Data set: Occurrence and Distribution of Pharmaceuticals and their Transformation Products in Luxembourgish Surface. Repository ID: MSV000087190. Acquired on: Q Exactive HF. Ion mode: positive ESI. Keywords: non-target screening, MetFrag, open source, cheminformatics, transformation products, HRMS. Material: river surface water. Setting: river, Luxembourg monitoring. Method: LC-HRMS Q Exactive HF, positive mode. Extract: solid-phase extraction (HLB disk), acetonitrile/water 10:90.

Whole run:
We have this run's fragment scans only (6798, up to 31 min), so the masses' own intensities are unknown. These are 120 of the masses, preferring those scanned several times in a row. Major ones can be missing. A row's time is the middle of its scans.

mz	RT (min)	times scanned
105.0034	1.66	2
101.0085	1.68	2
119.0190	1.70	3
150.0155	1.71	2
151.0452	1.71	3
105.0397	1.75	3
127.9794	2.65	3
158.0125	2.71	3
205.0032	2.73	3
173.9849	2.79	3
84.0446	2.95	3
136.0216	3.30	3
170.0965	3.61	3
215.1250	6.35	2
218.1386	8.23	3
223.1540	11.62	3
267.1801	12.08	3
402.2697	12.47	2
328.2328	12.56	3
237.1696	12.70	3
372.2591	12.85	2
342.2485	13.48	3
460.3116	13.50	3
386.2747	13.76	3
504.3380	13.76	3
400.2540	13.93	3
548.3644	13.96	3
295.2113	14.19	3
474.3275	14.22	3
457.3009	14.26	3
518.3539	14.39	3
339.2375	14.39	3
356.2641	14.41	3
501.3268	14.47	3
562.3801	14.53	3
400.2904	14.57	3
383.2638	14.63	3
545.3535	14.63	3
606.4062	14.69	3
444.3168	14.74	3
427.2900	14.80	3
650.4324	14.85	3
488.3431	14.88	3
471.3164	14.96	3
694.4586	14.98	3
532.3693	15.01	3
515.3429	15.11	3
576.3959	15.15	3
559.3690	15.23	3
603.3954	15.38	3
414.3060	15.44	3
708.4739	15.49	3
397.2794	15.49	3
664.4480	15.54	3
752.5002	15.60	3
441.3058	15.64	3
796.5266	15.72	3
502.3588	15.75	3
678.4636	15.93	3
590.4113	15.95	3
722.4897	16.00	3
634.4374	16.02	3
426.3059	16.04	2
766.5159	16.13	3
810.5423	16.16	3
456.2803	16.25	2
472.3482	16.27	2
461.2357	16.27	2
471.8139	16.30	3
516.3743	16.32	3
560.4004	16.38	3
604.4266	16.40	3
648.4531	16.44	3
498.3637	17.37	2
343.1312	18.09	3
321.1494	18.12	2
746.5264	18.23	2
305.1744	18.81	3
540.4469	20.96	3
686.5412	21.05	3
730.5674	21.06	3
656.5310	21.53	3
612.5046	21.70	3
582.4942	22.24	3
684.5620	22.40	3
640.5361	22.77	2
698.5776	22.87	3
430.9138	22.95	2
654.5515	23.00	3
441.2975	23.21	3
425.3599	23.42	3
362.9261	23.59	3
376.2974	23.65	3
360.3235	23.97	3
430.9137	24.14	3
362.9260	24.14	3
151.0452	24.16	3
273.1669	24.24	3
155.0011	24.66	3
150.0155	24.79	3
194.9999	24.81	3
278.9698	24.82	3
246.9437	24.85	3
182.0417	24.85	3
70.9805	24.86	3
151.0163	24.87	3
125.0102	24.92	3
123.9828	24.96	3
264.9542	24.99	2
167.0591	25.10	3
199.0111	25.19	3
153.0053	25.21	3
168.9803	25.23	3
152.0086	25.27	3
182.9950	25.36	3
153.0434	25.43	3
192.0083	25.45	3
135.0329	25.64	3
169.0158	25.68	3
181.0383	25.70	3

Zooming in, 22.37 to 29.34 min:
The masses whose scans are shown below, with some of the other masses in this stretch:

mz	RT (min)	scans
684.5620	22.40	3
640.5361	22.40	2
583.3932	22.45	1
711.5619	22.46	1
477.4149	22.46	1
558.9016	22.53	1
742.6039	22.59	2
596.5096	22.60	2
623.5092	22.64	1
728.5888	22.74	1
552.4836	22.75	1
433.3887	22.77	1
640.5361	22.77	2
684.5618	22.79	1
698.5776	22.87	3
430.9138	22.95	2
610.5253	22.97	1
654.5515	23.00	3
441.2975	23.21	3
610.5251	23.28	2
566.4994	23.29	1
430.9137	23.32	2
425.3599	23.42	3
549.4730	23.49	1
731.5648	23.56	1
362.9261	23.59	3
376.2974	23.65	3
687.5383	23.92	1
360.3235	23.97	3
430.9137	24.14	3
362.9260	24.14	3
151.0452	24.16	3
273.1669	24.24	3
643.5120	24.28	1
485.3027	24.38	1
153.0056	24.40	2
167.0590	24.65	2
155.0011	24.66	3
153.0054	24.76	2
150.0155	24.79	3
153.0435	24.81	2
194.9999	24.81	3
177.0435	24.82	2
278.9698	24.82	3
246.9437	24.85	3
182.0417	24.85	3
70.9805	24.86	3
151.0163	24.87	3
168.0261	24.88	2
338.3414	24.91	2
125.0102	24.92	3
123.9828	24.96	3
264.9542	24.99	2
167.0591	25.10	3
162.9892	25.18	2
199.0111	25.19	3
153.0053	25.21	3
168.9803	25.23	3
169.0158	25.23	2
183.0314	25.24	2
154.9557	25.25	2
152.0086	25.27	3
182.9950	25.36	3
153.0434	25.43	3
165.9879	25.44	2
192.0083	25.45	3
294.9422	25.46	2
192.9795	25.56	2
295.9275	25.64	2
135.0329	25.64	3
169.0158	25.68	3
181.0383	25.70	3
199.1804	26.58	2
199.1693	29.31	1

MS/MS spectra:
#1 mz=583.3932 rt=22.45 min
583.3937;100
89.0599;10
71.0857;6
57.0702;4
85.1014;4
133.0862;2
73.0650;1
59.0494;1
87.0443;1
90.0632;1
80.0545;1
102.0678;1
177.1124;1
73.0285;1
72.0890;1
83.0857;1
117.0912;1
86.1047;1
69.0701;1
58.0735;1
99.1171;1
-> Small ions: 133.0862 C6H13O3+, 117.0912 C6H13O2+, 99.1171 C7H15+, 89.0599 C4H9O2+, 87.0443 C4H7O2+, 85.1014 C6H13+, 83.0857 C6H11+, 73.0650 C4H9O+, 73.0285 C3H5O2+, 71.0857 C5H11+, 69.0701 C5H9+, 59.0494 C3H7O+, 57.0702 C4H9+. Often a marker: 133.0862 (polyethylene glycol unit), 89.0599 (polyethylene glycol unit); isomers are possible. No formula scored well. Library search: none.

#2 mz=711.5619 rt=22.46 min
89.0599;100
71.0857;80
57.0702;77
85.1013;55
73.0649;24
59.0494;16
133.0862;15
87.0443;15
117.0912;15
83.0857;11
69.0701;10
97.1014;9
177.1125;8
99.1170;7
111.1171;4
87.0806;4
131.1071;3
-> [M+H]+ of C38H78O11; a weak lead is CCCCCCCCCCCCCCCCCCOCCOCCOCCOCCOCCOCCOCCOCCOCCOCCO or something close to it. Class: Organooxygen compounds.
Peak assignments:
  57.0702: C4H9+
  59.0494: C3H7O+
  69.0701: C5H9+
  71.0857: C5H11+
  73.0649: C4H9O+
  83.0857: C6H11+
  85.1013: C6H13+
  87.0443: C4H7O2+
  97.1014: C7H13+
  99.1170: C7H15+
  117.0912: C6H13O2+
Ranked candidates for C38H78O11 [M+H]+:
  0.11 CCCCCCCCCCCCCCCCCCOCCOCCOCCOCCOCCOCCOCCOCCOCCOCCO
  0.10 CCCCCCCCCCCCCCOCC(C)OCC(C)OCC(C)OCC(C)OCCOCCOCCOCCOCCOCCO
  0.04 CCCCCCCCCCCCCCCOCC(C)OCC(C)OCC(C)OCCOCCOCCOCCOCCOCCOCCO
  0.75 none of these

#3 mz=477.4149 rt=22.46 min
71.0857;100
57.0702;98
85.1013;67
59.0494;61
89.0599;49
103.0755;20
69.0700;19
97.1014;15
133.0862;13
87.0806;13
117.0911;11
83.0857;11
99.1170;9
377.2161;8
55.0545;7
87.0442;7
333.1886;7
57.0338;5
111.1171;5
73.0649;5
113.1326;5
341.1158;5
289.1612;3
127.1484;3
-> Ion formula probably C27H57O6+.
Peak assignments:
  55.0545: C4H7+
  57.0338: C3H5O+
  57.0702: C4H9+
  59.0494: C3H7O+
  69.0700: C5H9+
  71.0857: C5H11+
  73.0649: C4H9O+
  83.0857: C6H11+
  85.1013: C6H13+
  87.0442: C4H7O2+
  87.0806: C5H11O+
  97.1014: C7H13+
  99.1170: C7H15+
  103.0755: C5H11O2+
  111.1171: C8H15+
  113.1326: C8H17+
  117.0911: C6H13O2+
Ranked candidates for C27H56O6 [M+H]+:
  0.06 CCCCCCCCCCCCCCOCC(C)OCC(C)OCC(C)OCCOCCO
  0.05 CCCCCCCCCCCCOCC(C)OCC(C)OCC(C)OCC(C)OCC(C)O (in silico)
  0.04 CCCCCCCCCCCCCOCC(C)OCC(C)OCC(C)OCC(C)OCCO (in silico)
  0.85 none of these

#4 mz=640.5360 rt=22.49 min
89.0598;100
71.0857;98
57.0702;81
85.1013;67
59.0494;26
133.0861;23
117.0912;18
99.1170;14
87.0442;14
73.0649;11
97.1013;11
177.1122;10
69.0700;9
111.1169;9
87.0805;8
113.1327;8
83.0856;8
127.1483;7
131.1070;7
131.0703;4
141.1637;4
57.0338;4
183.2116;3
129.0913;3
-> [M+NH4]+ of C34H70O9; a weak lead is CCCCCCCCCCCCCCCCCCOCCOCCOCCOCCOCCOCCOCCOCCO or something close to it. Class: Organooxygen compounds.
Peak assignments:
  57.0702: C4H9+
  59.0494: C3H7O+
  69.0700: C5H9+
  71.0857: C5H11+
  73.0649: C4H9O+
  83.0856: C6H11+
  85.1013: C6H13+
  87.0442: C4H7O2+
  87.0805: C5H11O+
  97.1013: C7H13+
  99.1170: C7H15+
  111.1169: C8H15+
  113.1327: C8H17+
  117.0912: C6H13O2+
  127.1483: C9H19+
  131.0703: C6H11O3+
  131.1070: C7H15O2+
  141.1637: C10H21+
Ranked candidates for C34H70O9 [M+NH4]+:
  0.41 CCCCCCCCCCCCCCCCCCOCCOCCOCCOCCOCCOCCOCCOCCO
  0.59 none of these

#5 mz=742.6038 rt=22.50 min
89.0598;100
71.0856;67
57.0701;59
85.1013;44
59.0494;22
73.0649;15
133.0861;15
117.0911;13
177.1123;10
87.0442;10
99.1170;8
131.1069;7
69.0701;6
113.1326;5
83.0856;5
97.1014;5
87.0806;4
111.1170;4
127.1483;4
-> Likely formula C39H80O11 ([M+NH4]+, ion C39H84NO11+). Class: Organooxygen compounds.
Peak assignments:
  57.0701: C4H9+
  59.0494: C3H7O+
  69.0701: C5H9+
  71.0856: C5H11+
  73.0649: C4H9O+
  83.0856: C6H11+
  85.1013: C6H13+
  87.0442: C4H7O2+
  87.0806: C5H11O+
  97.1014: C7H13+
  99.1170: C7H15+
  111.1170: C8H15+
  113.1326: C8H17+
  117.0911: C6H13O2+
  131.1069: C7H15O2+
Ranked candidates for C39H80O11 [M+NH4]+:
  0.05 CCCCCCCCCCCCOCCOCCOCCOCCOCCOCCOCCOCCOCCOCCOCCCCCCC
  0.05 CCCCCCCCCCCCOCCOCCOCCOCC(C)OCC(C)OCC(C)OCC(C)OCC(C)OCC(C)OCC(C)O (in silico)
  0.03 CCCCCCCCCCCCOCC(C)OCC(C)OCC(C)OCC(C)OCC(C)OCC(C)OCC(C)OCCOCCOCCO (in silico)
  0.87 none of these

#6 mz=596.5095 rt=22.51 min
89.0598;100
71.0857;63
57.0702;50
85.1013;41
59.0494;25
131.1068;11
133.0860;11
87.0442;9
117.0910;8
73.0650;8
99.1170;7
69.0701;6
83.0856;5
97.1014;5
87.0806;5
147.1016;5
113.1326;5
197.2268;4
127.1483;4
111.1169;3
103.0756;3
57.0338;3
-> Likely formula C32H66O8 ([M+NH4]+, ion C32H70NO8+). Class: Organooxygen compounds.
Peak assignments:
  57.0702: C4H9+
  59.0494: C3H7O+
  69.0701: C5H9+
  71.0857: C5H11+
  73.0650: C4H9O+
  83.0856: C6H11+
  85.1013: C6H13+
  87.0442: C4H7O2+
  87.0806: C5H11O+
  97.1014: C7H13+
  99.1170: C7H15+
  113.1326: C8H17+
  117.0910: C6H13O2+
  131.1068: C7H15O2+
  147.1016: C7H15O3+
Ranked candidates for C32H66O8 [M+NH4]+:
  0.49 CCCCCCCCCCCCCCCCCCOCCOCCOCCOCCOCCOCCOCCO
  0.51 none of these

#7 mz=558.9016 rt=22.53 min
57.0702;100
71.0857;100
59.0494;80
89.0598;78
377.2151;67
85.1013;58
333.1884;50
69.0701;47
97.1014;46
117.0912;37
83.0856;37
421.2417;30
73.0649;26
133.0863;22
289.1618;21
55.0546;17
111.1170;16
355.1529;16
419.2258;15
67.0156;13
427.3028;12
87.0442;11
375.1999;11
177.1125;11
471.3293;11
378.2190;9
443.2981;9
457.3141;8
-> Small ions: 133.0863 C6H13O3+, 111.1170 C8H15+, 97.1014 C7H13+, 89.0598 C4H9O2+, 87.0442 C4H7O2+, 85.1013 C6H13+, 83.0856 C6H11+, 71.0857 C5H11+, 69.0701 C5H9+, 59.0494 C3H7O+, 57.0702 C4H9+, 55.0546 C4H7+. Often a marker: 133.0863 (polyethylene glycol unit), 89.0598 (polyethylene glycol unit); isomers are possible. No formula scored well. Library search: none.

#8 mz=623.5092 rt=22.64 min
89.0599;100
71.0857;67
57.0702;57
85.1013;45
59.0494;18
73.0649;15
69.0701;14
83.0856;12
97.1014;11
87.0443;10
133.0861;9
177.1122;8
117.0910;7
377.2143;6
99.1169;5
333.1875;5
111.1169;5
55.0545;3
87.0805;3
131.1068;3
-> Likely formula C34H70O9 ([M+H]+, ion C34H71O9+). Class: Organooxygen compounds.
Peak assignments:
  57.0702: C4H9+
  59.0494: C3H7O+
  69.0701: C5H9+
  71.0857: C5H11+
  73.0649: C4H9O+
  83.0856: C6H11+
  85.1013: C6H13+
  87.0443: C4H7O2+
  97.1014: C7H13+
  99.1169: C7H15+
  111.1169: C8H15+
  117.0910: C6H13O2+

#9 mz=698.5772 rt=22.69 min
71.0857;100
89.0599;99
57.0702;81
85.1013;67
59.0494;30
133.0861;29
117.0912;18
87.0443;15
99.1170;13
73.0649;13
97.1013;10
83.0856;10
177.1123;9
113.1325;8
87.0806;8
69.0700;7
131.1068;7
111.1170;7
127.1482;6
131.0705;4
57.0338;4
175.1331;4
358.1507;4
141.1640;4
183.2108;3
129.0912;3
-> [M+NH4]+ of C37H76O10; a weak lead is CCCCCCCCCCCCCCOCC(C)OCC(C)OCC(C)OCC(C)OCC(C)OCCOCCOCCOCCO or something close to it. Class: Organooxygen compounds.
Peak assignments:
  57.0702: C4H9+
  59.0494: C3H7O+
  69.0700: C5H9+
  71.0857: C5H11+
  73.0649: C4H9O+
  83.0856: C6H11+
  85.1013: C6H13+
  87.0443: C4H7O2+
  87.0806: C5H11O+
  97.1013: C7H13+
  99.1170: C7H15+
  111.1170: C8H15+
  113.1325: C8H17+
  117.0912: C6H13O2+
  127.1482: C9H19+
  131.1068: C7H15O2+

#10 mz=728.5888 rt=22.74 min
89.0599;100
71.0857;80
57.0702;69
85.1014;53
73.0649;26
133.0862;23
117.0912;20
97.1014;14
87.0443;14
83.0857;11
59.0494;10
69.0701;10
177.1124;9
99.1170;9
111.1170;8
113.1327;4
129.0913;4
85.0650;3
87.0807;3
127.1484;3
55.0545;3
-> [M+NH4]+ of C38H78O11; a weak lead is CCCCCCCCCCCCCCCCCCOCCOCCOCCOCCOCCOCCOCCOCCOCCOCCO or something close to it. Class: Organooxygen compounds.
Peak assignments:
  57.0702: C4H9+
  59.0494: C3H7O+
  69.0701: C5H9+
  71.0857: C5H11+
  73.0649: C4H9O+
  83.0857: C6H11+
  85.1014: C6H13+
  87.0443: C4H7O2+
  97.1014: C7H13+
  99.1170: C7H15+
  111.1170: C8H15+
  113.1327: C8H17+
  117.0912: C6H13O2+

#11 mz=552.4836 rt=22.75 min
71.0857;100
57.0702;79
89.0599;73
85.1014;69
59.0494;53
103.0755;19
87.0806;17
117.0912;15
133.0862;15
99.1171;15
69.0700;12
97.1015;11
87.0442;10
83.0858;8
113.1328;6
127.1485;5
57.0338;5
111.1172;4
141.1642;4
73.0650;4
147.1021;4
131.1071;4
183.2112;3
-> Likely formula C30H62O7 ([M+NH4]+, ion C30H66NO7+). Class: Organooxygen compounds.
Peak assignments:
  57.0338: C3H5O+
  57.0702: C4H9+
  59.0494: C3H7O+
  69.0700: C5H9+
  71.0857: C5H11+
  73.0650: C4H9O+
  83.0858: C6H11+
  85.1014: C6H13+
  87.0442: C4H7O2+
  87.0806: C5H11O+
  97.1015: C7H13+
  99.1171: C7H15+
  103.0755: C5H11O2+
  111.1172: C8H15+
  113.1328: C8H17+
  117.0912: C6H13O2+
  127.1485: C9H19+
  141.1642: C10H21+
  147.1021: C7H15O3+
Ranked candidates for C30H62O7 [M+NH4]+:
  0.38 CCCCCCCCCCCCOCC(C)OCC(C)OCC(C)OCC(C)OCC(C)OCC(C)O
  0.05 CCCCCCCCCCCCCCCOCC(C)OCC(C)OCC(C)OCCOCCOCCO
  0.57 none of these

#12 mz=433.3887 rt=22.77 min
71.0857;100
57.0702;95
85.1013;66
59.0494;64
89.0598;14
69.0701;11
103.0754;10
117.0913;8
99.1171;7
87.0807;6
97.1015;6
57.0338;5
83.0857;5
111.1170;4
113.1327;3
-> Likely formula C25H52O5 ([M+H]+, ion C25H53O5+). Class: Organooxygen compounds.
Peak assignments:
  57.0338: C3H5O+
  57.0702: C4H9+
  59.0494: C3H7O+
  69.0701: C5H9+
  71.0857: C5H11+
  83.0857: C6H11+
  85.1013: C6H13+
  87.0807: C5H11O+
  97.1015: C7H13+
  99.1171: C7H15+
  103.0754: C5H11O2+
  117.0913: C6H13O2+
Ranked candidates for C25H52O5 [M+H]+:
  0.16 CCCCCCCCCCCCCOCC(C)OCC(C)OCC(C)OCC(C)O (in silico)
  0.84 none of these

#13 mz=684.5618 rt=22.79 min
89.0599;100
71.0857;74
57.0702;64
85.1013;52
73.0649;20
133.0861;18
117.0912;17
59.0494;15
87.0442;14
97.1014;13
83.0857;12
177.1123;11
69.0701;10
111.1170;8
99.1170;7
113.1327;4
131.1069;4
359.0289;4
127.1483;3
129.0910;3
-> Likely formula C36H74O10 ([M+NH4]+, ion C36H78NO10+). Class: Organooxygen compounds.
Peak assignments:
  57.0702: C4H9+
  59.0494: C3H7O+
  69.0701: C5H9+
  71.0857: C5H11+
  73.0649: C4H9O+
  83.0857: C6H11+
  85.1013: C6H13+
  87.0442: C4H7O2+
  97.1014: C7H13+
  99.1170: C7H15+
  111.1170: C8H15+
  113.1327: C8H17+
  117.0912: C6H13O2+
Ranked candidates for C36H74O10 [M+NH4]+:
  0.23 CCCCCCCCCCCCOCC(C)OCC(C)OCC(C)OCC(C)OCC(C)OCC(C)OCCOCCOCCO
  0.06 CCCCCCCCCCCCCCCCCCOCCOCCOCCOCCOCCOCCOCCOCCOCCO
  0.04 CCCCCCCCCCCCCCOCC(C)OCC(C)OCC(C)OCC(C)OCCOCCOCCOCCOCCO
  0.67 none of these

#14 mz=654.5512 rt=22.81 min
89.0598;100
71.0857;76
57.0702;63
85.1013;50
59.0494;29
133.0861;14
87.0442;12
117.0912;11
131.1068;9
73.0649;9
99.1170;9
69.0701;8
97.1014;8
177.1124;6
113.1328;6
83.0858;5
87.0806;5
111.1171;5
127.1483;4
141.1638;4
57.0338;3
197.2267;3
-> [M+NH4]+ of C35H72O9; a weak lead is CCCCCCCCCCCCCCOCC(C)OCC(C)OCC(C)OCC(C)OCC(C)OCCOCCOCCO or something close to it.
Peak assignments:
  57.0702: C4H9+
  59.0494: C3H7O+
  69.0701: C5H9+
  71.0857: C5H11+
  73.0649: C4H9O+
  83.0858: C6H11+
  85.1013: C6H13+
  87.0442: C4H7O2+
  87.0806: C5H11O+
  97.1014: C7H13+
  99.1170: C7H15+
  111.1171: C8H15+
  113.1328: C8H17+
  117.0912: C6H13O2+
  127.1483: C9H19+
  131.1068: C7H15O2+
Ranked candidates for C35H72O9 [M+NH4]+:
  0.33 CCCCCCCCCCCCCCOCC(C)OCC(C)OCC(C)OCC(C)OCC(C)OCCOCCOCCO
  0.10 CCCCCCCCCCCCCCCOCC(C)OCC(C)OCC(C)OCC(C)OCCOCCOCCOCCO
  0.07 CCCCCCCCCCCCCOCC(C)OCC(C)OCC(C)OCC(C)OCC(C)OCC(C)OCCOCCO
  0.50 none of these

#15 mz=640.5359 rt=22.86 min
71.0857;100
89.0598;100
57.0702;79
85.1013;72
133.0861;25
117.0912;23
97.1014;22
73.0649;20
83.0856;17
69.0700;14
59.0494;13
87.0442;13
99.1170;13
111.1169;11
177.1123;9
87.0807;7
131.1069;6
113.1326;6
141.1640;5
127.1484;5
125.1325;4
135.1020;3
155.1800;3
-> [M+NH4]+ of C34H70O9; a weak lead is CCCCCCCCCCCCCCCCCCOCCOCCOCCOCCOCCOCCOCCOCCO or something close to it. Class: Organooxygen compounds.
Peak assignments:
  57.0702: C4H9+
  59.0494: C3H7O+
  69.0700: C5H9+
  71.0857: C5H11+
  73.0649: C4H9O+
  83.0856: C6H11+
  85.1013: C6H13+
  87.0442: C4H7O2+
  87.0807: C5H11O+
  97.1014: C7H13+
  99.1170: C7H15+
  111.1169: C8H15+
  113.1326: C8H17+
  117.0912: C6H13O2+
  127.1484: C9H19+
  131.1069: C7H15O2+
  141.1640: C10H21+
Ranked candidates for C34H70O9 [M+NH4]+:
  0.41 CCCCCCCCCCCCCCCCCCOCCOCCOCCOCCOCCOCCOCCOCCO
  0.59 none of these

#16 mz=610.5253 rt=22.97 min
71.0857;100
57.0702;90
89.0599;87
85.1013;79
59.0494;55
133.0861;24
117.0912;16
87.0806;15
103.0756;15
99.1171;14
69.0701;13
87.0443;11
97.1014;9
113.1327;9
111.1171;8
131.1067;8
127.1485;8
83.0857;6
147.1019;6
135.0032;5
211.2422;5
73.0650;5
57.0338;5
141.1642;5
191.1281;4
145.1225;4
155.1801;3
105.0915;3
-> Likely formula C33H68O8 ([M+NH4]+, ion C33H72NO8+). Class: Organooxygen compounds.
Peak assignments:
  57.0338: C3H5O+
  57.0702: C4H9+
  59.0494: C3H7O+
  69.0701: C5H9+
  71.0857: C5H11+
  73.0650: C4H9O+
  83.0857: C6H11+
  85.1013: C6H13+
  87.0443: C4H7O2+
  87.0806: C5H11O+
  97.1014: C7H13+
  99.1171: C7H15+
  103.0756: C5H11O2+
  111.1171: C8H15+
  113.1327: C8H17+
  117.0912: C6H13O2+
  127.1485: C9H19+
  131.1067: C7H15O2+
  141.1642: C10H21+
  147.1019: C7H15O3+
  191.1281: C9H19O4+
  211.2422: C15H31+
Ranked candidates for C33H68O8 [M+NH4]+:
  0.20 CCCCCCCCCCCCCCCOCC(C)OCC(C)OCC(C)OCC(C)OCCOCCOCCO
  0.11 CCCCCCCCCCCCCCOCC(C)OCC(C)OCC(C)OCC(C)OCC(C)OCCOCCO
  0.69 none of these

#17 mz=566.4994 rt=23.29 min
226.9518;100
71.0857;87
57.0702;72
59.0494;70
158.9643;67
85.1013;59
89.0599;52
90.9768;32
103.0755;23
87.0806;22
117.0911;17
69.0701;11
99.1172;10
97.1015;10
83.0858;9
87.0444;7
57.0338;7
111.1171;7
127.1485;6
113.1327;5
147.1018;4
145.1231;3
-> Likely formula C31H64O7 ([M+NH4]+, ion C31H68NO7+).
Peak assignments:
  57.0338: C3H5O+
  57.0702: C4H9+
  59.0494: C3H7O+
  69.0701: C5H9+
  71.0857: C5H11+
  83.0858: C6H11+
  85.1013: C6H13+
  87.0444: C4H7O2+
  87.0806: C5H11O+
  97.1015: C7H13+
  99.1172: C7H15+
  103.0755: C5H11O2+
  111.1171: C8H15+
  113.1327: C8H17+
  117.0911: C6H13O2+
  127.1485: C9H19+
  147.1018: C7H15O3+
Ranked candidates for C31H64O7 [M+NH4]+:
  0.11 CCCCCCCCCCCCCCCOCC(C)OCC(C)OCC(C)OCC(C)OCCOCCO
  0.07 CCCCCCCCCCCCCCCCOCC(C)OCC(C)OCC(C)OCCOCCOCCO (in silico)
  0.05 CCCCCCCCCCCCCOCC(C)OCC(C)OCC(C)OCC(C)OCC(C)OCC(C)O (in silico)
  0.77 none of these

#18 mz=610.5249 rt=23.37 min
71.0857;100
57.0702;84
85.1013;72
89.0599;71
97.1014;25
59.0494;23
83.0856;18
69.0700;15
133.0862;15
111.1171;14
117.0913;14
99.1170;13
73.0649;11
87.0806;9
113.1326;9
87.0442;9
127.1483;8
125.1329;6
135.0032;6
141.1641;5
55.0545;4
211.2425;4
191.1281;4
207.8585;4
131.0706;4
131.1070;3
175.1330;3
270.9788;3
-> Likely formula C33H68O8 ([M+NH4]+, ion C33H72NO8+). Class: Organooxygen compounds.
Peak assignments:
  55.0545: C4H7+
  57.0702: C4H9+
  59.0494: C3H7O+
  69.0700: C5H9+
  71.0857: C5H11+
  73.0649: C4H9O+
  83.0856: C6H11+
  85.1013: C6H13+
  87.0442: C4H7O2+
  87.0806: C5H11O+
  97.1014: C7H13+
  99.1170: C7H15+
  111.1171: C8H15+
  113.1326: C8H17+
  117.0913: C6H13O2+
  125.1329: C9H17+
  127.1483: C9H19+
  141.1641: C10H21+
Ranked candidates for C33H68O8 [M+NH4]+:
  0.20 CCCCCCCCCCCCCCCOCC(C)OCC(C)OCC(C)OCC(C)OCCOCCOCCO
  0.11 CCCCCCCCCCCCCCOCC(C)OCC(C)OCC(C)OCC(C)OCC(C)OCCOCCO
  0.69 none of these

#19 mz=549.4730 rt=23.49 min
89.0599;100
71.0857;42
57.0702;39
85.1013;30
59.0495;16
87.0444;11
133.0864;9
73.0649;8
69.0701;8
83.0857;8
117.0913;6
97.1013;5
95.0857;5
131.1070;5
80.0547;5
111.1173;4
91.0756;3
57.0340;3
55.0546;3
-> Candidate ion formulas, none certain: C31H65O7+, score 0.67. Top candidate: [M+H]+ of C31H64O7. Assuming C31H65O7+: fragments: 131.1070 C7H15O2+, 117.0913 C6H13O2+, 97.1013 C7H13+, 95.0857 C7H11+, 87.0444 C4H7O2+, 85.1013 C6H13+, 83.0857 C6H11+, 73.0649 C4H9O+, 71.0857 C5H11+, 69.0701 C5H9+, 59.0495 C3H7O+, 57.0702 C4H9+. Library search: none.

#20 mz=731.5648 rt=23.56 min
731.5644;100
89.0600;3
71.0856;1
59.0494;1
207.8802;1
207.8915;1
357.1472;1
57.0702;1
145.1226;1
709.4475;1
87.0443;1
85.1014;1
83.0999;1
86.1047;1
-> Small ions: 145.1226 C8H17O2+, 89.0600 C4H9O2+, 87.0443 C4H7O2+, 85.1014 C6H13+, 71.0856 C5H11+, 59.0494 C3H7O+, 57.0702 C4H9+. Often a marker: 89.0600 (polyethylene glycol unit); isomers are possible. Candidate ion formulas, none certain: C41H79O10+, score 0.30. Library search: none.

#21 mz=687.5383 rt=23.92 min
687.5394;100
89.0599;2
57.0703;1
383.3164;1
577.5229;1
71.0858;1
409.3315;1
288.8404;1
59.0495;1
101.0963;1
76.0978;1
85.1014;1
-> Small ions: 89.0599 C4H9O2+, 85.1014 C6H13+, 71.0858 C5H11+, 59.0495 C3H7O+, 57.0703 C4H9+. Often a marker: 89.0599 (polyethylene glycol unit); isomers are possible. Candidate ion formulas, none certain: C39H75O9+, score 0.47. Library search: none.

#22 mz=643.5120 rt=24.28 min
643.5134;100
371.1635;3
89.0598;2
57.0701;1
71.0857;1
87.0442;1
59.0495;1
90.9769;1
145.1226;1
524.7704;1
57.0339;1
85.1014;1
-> Small ions: 145.1226 C8H17O2+, 89.0598 C4H9O2+, 87.0442 C4H7O2+, 85.1014 C6H13+, 71.0857 C5H11+, 59.0495 C3H7O+, 57.0701 C4H9+, 57.0339 C3H5O+. Often a marker: 89.0598 (polyethylene glycol unit); isomers are possible. No formula scored well. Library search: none.

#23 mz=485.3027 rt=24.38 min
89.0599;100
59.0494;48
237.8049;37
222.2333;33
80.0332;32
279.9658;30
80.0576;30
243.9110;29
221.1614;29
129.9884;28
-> Ion formula probably C28H46KO4+. Another ion of the same compound would help confirm this.

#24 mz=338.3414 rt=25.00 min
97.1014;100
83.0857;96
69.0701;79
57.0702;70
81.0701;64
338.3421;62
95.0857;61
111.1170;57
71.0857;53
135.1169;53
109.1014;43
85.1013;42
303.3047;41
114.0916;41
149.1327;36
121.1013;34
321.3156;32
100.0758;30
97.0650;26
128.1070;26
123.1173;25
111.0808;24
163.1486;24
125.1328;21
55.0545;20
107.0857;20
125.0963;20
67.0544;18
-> Likely formula C22H43NO ([M+H]+, ion C22H44NO+). Class: Fatty Acyls.
Peak assignments:
  55.0545: C4H7+
  57.0702: C4H9+
  67.0544: C5H7+
  69.0701: C5H9+
  71.0857: C5H11+
  81.0701: C6H9+
  83.0857: C6H11+
  85.1013: C6H13+
  95.0857: C7H11+
  97.0650: C6H9O+
  97.1014: C7H13+
  100.0758: C5H10NO+
  107.0857: C8H11+
  109.1014: C8H13+
  111.0808: C7H11O+
  111.1170: C8H15+
  114.0916: C6H12NO+
  121.1013: C9H13+
  123.1173: C9H15+
  125.0963: C8H13O+
  125.1328: C9H17+
  128.1070: C7H14NO+
  135.1169: C10H15+
  149.1327: C11H17+
  163.1486: C12H19+
  303.3047: C22H39+ loss of H2O + NH3
  321.3156: C22H41O+ loss of NH3
  338.3421: precursor

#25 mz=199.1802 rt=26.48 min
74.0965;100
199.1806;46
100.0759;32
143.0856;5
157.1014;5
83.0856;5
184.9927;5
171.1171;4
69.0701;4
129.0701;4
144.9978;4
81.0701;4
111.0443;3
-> [M+H]+ of C11H22N2O; a weak lead is 3-cyclohexyl-1,1-diethylurea, CCN(CC)C(=O)NC1CCCCC1 or something close to it. Class: Organic carbonic acids and derivatives.
Peak assignments:
  74.0965: C4H12N+
  83.0856: C6H11+
  100.0759: C5H10NO+ loss of C6H13N
  199.1806: precursor
Ranked candidates for C11H22N2O [M+H]+:
  0.28 3-cyclohexyl-1,1-diethylurea, CCN(CC)C(=O)NC1CCCCC1
  0.72 none of these

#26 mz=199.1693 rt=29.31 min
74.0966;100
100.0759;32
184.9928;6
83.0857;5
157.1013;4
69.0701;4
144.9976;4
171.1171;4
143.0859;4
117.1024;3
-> Likely formula C12H22O2 ([M+H]+, ion C12H23O2+). Much of the strong signal is not assigned to this ion.

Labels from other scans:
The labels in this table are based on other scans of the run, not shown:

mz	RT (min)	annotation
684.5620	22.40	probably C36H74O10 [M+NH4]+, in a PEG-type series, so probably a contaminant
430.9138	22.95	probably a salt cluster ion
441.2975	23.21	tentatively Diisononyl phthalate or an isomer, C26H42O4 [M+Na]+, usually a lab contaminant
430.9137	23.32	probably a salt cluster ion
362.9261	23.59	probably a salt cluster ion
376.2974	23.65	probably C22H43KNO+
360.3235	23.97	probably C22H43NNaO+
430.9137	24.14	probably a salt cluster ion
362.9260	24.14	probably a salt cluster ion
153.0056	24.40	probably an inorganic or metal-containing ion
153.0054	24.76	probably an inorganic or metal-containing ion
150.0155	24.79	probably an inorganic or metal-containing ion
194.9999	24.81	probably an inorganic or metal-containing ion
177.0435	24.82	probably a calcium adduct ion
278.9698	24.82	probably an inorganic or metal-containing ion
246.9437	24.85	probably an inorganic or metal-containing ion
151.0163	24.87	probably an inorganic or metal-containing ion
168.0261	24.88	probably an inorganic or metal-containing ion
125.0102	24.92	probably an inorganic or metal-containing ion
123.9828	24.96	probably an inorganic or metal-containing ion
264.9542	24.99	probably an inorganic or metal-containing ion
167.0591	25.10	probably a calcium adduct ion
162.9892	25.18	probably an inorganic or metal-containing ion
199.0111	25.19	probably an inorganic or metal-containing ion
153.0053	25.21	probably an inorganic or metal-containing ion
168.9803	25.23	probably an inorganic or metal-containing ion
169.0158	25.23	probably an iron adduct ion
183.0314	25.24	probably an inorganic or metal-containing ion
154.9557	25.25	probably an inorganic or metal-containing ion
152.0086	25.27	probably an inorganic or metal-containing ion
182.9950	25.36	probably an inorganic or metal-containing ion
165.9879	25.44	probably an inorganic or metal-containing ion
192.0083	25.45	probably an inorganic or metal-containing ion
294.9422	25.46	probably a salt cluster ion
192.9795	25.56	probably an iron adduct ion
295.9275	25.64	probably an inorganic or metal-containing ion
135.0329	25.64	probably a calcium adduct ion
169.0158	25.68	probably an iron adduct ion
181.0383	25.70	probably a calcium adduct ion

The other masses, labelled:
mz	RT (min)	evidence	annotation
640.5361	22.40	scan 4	tentatively CCCCCCCCCCCCCCCCCCOCCOCCOCCOCCOCCOCCOCCOCCO or an isomer, C34H70O9 [M+NH4]+, usually a lab contaminant
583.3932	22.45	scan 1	unknown
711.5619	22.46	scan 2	tentatively CCCCCCCCCCCCCCCCCCOCCOCCOCCOCCOCCOCCOCCOCCOCCOCCO or an isomer, C38H78O11 [M+H]+, usually a lab contaminant
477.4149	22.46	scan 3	tentatively C27H57O6+, in a PEG-type series, so probably a contaminant
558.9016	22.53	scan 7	unknown
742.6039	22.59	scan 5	probably C39H80O11 [M+NH4]+
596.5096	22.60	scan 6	probably C32H66O8 [M+NH4]+, in a PEG-type series, so probably a contaminant
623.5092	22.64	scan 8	probably C34H70O9 [M+H]+
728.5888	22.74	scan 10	tentatively CCCCCCCCCCCCCCCCCCOCCOCCOCCOCCOCCOCCOCCOCCOCCOCCO or an isomer, C38H78O11 [M+NH4]+, usually a lab contaminant
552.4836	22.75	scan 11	probably C30H62O7 [M+NH4]+, in a PEG-type series, so probably a contaminant
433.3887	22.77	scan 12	probably C25H52O5 [M+H]+, in a PEG-type series, so probably a contaminant
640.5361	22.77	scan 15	tentatively CCCCCCCCCCCCCCCCCCOCCOCCOCCOCCOCCOCCOCCOCCO or an isomer, C34H70O9 [M+NH4]+, usually a lab contaminant
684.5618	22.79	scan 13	probably C36H74O10 [M+NH4]+, in a PEG-type series, so probably a contaminant
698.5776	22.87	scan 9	tentatively CCCCCCCCCCCCCCOCC(C)OCC(C)OCC(C)OCC(C)OCC(C)OCCOCCOCCOCCO or an isomer, C37H76O10 [M+NH4]+, usually a lab contaminant
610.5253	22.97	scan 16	probably C33H68O8 [M+NH4]+
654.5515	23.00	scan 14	tentatively CCCCCCCCCCCCCCOCC(C)OCC(C)OCC(C)OCC(C)OCC(C)OCCOCCOCCO or an isomer, C35H72O9 [M+NH4]+, usually a lab contaminant
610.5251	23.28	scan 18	probably C33H68O8 [M+NH4]+
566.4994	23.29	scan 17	probably C31H64O7 [M+NH4]+
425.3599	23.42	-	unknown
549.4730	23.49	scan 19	unknown
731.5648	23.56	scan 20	unknown
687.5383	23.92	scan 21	unknown
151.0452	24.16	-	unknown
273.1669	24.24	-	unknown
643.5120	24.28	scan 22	unknown
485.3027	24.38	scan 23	tentatively C28H46KO4+
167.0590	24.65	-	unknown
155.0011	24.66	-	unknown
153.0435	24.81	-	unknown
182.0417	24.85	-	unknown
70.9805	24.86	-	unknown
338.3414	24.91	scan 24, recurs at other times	probably C22H43NO [M+H]+ (perhaps background, or a peak's tail)
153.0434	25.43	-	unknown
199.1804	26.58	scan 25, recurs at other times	tentatively 3-cyclohexyl-1,1-diethylurea or an isomer, C11H22N2O [M+H]+ (perhaps background, or a peak's tail)
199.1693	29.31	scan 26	probably C12H22O2 [M+H]+ (the spectrum may be mixed)